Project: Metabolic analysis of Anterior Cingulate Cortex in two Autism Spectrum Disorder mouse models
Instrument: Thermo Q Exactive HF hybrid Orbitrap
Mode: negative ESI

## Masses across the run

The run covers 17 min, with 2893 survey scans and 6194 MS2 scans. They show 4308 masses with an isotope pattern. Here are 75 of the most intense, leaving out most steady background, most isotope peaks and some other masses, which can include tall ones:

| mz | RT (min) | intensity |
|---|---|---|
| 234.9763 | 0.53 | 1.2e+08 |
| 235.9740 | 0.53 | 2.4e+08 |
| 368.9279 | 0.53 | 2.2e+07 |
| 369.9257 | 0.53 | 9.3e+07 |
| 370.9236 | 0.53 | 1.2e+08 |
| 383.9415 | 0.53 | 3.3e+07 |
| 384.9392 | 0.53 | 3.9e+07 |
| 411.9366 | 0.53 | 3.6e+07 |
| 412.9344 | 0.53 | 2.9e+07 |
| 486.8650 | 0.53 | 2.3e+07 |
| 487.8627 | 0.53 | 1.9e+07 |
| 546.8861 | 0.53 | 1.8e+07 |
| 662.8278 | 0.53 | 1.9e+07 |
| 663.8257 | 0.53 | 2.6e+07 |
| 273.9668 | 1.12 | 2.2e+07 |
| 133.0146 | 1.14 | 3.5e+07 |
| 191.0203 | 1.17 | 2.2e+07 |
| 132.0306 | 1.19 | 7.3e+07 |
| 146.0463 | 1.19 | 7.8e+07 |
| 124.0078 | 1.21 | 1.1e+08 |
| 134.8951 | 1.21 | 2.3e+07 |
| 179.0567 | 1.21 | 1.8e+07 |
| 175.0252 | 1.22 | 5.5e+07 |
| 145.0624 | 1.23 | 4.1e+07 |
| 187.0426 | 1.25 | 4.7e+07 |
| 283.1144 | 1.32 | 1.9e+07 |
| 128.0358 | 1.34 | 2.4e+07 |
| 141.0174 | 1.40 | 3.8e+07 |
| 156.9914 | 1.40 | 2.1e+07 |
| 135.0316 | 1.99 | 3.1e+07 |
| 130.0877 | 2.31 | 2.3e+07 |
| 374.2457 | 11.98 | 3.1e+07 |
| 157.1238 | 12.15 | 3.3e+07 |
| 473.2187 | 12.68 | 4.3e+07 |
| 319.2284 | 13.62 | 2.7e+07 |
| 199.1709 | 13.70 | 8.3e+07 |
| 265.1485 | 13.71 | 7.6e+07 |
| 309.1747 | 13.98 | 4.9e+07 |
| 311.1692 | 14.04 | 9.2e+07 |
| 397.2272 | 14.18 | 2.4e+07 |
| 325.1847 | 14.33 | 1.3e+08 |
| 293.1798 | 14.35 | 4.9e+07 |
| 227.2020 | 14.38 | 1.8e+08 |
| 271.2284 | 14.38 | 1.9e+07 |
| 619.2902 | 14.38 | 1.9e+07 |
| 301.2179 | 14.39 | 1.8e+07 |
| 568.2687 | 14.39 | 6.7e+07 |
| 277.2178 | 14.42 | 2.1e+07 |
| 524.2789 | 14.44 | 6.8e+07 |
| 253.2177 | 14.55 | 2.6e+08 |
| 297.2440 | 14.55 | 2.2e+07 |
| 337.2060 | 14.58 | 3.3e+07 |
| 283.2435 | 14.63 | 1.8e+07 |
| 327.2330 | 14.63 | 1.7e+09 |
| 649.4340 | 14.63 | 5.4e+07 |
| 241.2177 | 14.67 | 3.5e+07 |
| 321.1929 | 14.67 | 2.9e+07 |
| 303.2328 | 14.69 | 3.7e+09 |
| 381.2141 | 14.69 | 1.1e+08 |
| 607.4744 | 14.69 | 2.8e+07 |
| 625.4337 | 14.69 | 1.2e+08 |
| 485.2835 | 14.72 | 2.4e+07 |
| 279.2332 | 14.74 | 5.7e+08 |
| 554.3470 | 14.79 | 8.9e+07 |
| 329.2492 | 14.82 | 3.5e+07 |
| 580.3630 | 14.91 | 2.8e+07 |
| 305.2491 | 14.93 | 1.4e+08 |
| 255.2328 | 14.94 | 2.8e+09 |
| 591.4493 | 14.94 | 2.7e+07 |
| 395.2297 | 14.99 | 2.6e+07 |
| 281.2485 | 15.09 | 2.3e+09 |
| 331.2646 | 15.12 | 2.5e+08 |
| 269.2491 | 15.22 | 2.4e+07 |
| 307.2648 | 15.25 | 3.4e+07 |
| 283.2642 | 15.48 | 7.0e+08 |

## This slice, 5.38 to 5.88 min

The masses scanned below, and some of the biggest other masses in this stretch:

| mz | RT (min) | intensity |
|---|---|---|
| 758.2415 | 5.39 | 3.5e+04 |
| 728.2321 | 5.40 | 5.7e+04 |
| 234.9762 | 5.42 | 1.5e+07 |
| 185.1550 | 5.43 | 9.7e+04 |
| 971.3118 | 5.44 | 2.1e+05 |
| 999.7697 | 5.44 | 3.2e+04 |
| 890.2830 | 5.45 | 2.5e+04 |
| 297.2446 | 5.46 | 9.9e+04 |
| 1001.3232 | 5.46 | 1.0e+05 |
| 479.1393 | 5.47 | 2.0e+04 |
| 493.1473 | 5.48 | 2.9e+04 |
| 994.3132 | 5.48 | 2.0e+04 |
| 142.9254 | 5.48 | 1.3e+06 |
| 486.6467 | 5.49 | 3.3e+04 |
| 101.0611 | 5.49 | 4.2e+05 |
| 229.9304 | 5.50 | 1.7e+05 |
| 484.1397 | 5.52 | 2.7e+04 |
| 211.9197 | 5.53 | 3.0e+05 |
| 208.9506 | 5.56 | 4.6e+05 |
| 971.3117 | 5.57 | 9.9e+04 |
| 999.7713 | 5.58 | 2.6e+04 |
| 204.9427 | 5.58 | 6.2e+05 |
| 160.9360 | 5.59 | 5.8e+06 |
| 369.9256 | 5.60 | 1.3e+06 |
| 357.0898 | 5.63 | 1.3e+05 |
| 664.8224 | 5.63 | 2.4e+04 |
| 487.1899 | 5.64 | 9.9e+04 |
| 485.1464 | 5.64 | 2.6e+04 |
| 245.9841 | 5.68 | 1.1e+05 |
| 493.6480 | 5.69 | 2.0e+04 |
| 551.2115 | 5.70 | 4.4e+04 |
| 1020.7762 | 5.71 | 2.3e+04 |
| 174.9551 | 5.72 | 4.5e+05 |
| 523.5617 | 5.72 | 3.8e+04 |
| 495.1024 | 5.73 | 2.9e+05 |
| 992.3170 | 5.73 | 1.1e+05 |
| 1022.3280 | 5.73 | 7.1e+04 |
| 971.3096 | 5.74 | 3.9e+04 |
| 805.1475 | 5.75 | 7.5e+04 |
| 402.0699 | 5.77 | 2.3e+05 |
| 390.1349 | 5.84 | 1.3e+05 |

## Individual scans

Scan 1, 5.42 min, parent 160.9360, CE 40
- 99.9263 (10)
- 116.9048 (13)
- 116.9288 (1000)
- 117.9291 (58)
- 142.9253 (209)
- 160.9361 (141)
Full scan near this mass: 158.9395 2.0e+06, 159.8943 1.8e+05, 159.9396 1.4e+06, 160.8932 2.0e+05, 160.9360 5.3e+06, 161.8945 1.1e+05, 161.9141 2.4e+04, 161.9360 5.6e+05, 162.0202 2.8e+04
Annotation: Reads as inorganic or metal-containing ion. (p = 0.80)

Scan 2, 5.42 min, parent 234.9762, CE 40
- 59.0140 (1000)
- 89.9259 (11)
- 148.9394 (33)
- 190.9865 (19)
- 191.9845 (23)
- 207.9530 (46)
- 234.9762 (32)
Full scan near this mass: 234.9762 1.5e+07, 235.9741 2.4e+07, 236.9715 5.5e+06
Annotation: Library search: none. Candidate ion formulas, none certain: C6H4ClN2O6-, score 0.11.

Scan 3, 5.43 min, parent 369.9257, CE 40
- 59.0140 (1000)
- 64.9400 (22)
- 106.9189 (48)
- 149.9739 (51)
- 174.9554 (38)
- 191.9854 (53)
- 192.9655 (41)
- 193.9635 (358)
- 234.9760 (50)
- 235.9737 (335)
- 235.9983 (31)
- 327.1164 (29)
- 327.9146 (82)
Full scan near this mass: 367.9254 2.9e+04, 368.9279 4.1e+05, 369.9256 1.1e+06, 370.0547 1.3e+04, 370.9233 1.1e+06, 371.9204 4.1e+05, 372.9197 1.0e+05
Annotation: Reads as inorganic or metal-containing ion. (p = 0.80)

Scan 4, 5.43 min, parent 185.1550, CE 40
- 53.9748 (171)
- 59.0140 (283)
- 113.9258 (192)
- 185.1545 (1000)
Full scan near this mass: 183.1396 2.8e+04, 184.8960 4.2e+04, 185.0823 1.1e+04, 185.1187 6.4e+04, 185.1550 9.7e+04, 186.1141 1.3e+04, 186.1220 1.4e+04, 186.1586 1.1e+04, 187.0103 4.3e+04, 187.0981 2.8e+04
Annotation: Ion C11H21O2-, likely [M-H]- of C11H22O2; structure open. The spectrum may be mixed.

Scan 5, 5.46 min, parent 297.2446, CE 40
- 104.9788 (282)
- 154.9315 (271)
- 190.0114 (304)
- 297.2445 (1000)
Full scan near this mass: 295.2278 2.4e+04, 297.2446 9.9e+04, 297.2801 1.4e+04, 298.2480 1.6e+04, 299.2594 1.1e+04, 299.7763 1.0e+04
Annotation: Ion formula probably C18H33O3-.

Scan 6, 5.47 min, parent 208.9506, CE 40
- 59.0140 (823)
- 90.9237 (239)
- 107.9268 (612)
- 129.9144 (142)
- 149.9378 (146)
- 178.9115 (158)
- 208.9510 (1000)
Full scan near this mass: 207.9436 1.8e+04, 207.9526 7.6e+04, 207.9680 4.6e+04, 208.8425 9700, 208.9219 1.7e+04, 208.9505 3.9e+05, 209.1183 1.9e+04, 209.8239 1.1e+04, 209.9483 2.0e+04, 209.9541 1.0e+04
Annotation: Reads as inorganic or metal-containing ion. (p = 0.80)

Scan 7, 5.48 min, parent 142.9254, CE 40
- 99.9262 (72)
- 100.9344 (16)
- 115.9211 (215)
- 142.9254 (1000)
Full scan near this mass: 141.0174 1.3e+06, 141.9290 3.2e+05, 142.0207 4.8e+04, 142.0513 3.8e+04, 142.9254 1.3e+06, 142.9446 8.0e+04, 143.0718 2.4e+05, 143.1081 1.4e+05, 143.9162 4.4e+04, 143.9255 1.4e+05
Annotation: Ion formula probably C3BrN2-. This scan alone may not settle the call.

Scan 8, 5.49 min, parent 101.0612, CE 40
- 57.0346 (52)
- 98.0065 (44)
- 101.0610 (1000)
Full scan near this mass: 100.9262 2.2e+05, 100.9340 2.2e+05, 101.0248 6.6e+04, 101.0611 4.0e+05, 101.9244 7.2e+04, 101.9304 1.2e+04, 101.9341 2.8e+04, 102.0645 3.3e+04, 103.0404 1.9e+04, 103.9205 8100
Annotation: Ion C5H9O2-, likely [M-H]- of C5H10O2; structure open. This scan alone may not settle the call. (p = 0.71) The spectrum may be mixed.
Structure candidates for C5H10O2 [M-H]-, most likely first: isovalerate, CC(C)CC(=O)O: 29% | 2-methylbutanoate, CCC(C)C(=O)O: 9% | none of these: 62%
Peak assignments: 57.0346: C3H5O- | 101.0610: C5H9O2- (precursor)

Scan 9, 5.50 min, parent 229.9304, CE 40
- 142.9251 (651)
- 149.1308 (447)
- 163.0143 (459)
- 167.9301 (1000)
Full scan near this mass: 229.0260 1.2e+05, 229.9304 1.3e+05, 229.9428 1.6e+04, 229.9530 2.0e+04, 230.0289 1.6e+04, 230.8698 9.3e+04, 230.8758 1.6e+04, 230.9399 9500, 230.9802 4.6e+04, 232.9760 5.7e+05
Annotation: Reads as inorganic or metal-containing ion. This scan alone may not settle the call. (p = 0.78)

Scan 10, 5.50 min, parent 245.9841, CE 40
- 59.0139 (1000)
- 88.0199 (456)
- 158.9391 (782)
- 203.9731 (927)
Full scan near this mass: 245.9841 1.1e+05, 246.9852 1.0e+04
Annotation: Reads as inorganic or metal-containing ion. This scan alone may not settle the call. (p = 0.78)

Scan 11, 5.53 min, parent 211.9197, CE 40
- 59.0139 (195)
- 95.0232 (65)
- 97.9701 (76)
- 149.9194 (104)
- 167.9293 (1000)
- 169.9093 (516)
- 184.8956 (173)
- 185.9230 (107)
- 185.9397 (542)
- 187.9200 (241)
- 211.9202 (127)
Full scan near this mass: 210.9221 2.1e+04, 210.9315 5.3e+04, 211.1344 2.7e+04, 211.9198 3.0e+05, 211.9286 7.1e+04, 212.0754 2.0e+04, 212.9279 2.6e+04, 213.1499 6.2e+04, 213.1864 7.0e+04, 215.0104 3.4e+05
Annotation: Reads as inorganic or metal-containing ion. (p = 0.80)

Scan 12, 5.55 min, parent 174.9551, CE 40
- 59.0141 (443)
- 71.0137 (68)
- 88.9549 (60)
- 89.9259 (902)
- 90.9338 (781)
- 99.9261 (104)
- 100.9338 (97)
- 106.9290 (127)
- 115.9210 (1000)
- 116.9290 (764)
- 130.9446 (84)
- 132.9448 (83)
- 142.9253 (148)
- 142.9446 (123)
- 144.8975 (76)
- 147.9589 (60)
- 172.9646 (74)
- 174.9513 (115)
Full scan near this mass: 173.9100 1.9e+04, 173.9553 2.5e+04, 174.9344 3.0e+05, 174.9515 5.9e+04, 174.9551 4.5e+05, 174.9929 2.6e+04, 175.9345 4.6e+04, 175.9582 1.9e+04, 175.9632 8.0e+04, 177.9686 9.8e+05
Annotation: Reads as inorganic or metal-containing ion. (p = 0.80)

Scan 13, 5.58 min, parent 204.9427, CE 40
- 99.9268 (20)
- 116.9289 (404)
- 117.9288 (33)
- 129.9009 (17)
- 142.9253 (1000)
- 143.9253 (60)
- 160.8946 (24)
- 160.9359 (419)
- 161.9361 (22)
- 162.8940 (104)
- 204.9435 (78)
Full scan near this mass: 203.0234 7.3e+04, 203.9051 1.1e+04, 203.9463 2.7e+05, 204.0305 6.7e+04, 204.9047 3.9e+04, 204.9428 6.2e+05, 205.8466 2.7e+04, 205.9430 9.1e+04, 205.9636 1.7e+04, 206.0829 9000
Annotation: Reads as inorganic or metal-containing ion. (p = 0.80)

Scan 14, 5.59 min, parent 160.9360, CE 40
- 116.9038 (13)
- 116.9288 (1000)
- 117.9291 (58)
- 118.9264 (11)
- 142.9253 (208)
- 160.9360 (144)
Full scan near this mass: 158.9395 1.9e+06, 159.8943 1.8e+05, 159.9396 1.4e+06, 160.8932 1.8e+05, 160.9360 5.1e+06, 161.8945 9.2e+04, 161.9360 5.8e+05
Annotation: Reads as inorganic or metal-containing ion. (p = 0.80)

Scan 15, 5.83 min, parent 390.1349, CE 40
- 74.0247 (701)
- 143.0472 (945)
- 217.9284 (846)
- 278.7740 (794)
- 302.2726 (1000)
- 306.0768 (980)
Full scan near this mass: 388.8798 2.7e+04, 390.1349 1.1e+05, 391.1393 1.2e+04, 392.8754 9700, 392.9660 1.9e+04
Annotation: Ion formula probably C15H24N3O7S-. Some main peaks are unassigned, so the spectrum may be mixed.

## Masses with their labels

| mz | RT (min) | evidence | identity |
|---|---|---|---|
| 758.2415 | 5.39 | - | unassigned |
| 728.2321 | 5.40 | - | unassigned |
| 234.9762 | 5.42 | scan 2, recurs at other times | unassigned (perhaps background, or a peak's tail) |
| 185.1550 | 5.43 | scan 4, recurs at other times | probably C11H22O2 [M-H]- (the spectrum may be mixed) (perhaps background, or a peak's tail) |
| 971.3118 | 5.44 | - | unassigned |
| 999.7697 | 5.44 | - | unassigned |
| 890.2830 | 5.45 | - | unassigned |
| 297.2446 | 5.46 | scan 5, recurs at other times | tentatively C18H33O3- (perhaps background, or a peak's tail) |
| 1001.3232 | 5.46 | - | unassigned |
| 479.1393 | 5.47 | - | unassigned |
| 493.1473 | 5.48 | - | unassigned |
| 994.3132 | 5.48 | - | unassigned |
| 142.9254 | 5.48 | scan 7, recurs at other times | tentatively C3BrN2- (perhaps background, or a peak's tail) |
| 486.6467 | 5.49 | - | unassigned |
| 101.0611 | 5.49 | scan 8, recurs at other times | probably C5H10O2 [M-H]- (the spectrum may be mixed) (perhaps background, or a peak's tail) |
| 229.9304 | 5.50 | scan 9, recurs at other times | probably an inorganic or metal-containing ion (perhaps background, or a peak's tail) |
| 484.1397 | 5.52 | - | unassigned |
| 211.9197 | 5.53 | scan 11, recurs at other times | probably an inorganic or metal-containing ion (perhaps background, or a peak's tail) |
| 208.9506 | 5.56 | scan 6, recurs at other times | probably an inorganic or metal-containing ion (perhaps background, or a peak's tail) |
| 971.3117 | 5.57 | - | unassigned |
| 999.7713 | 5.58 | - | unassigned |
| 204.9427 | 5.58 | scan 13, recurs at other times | probably an inorganic or metal-containing ion (perhaps background, or a peak's tail) |
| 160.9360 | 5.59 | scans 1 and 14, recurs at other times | probably an inorganic or metal-containing ion (perhaps background, or a peak's tail) |
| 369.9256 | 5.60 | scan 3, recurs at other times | probably an inorganic or metal-containing ion (perhaps background, or a peak's tail) |
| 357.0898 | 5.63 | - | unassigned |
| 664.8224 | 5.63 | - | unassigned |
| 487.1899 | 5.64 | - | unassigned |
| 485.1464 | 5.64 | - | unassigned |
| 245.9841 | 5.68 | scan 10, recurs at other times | probably an inorganic or metal-containing ion (perhaps background, or a peak's tail) |
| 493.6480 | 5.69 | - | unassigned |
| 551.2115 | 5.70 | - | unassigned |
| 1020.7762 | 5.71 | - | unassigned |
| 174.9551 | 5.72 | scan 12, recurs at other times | probably an inorganic or metal-containing ion (perhaps background, or a peak's tail) |
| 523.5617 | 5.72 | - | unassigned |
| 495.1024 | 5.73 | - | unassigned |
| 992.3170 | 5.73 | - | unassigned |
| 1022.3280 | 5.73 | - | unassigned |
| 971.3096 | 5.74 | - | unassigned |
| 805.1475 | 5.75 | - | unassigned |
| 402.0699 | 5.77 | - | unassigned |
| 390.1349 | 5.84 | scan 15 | tentatively C15H24N3O7S- (the spectrum may be mixed) |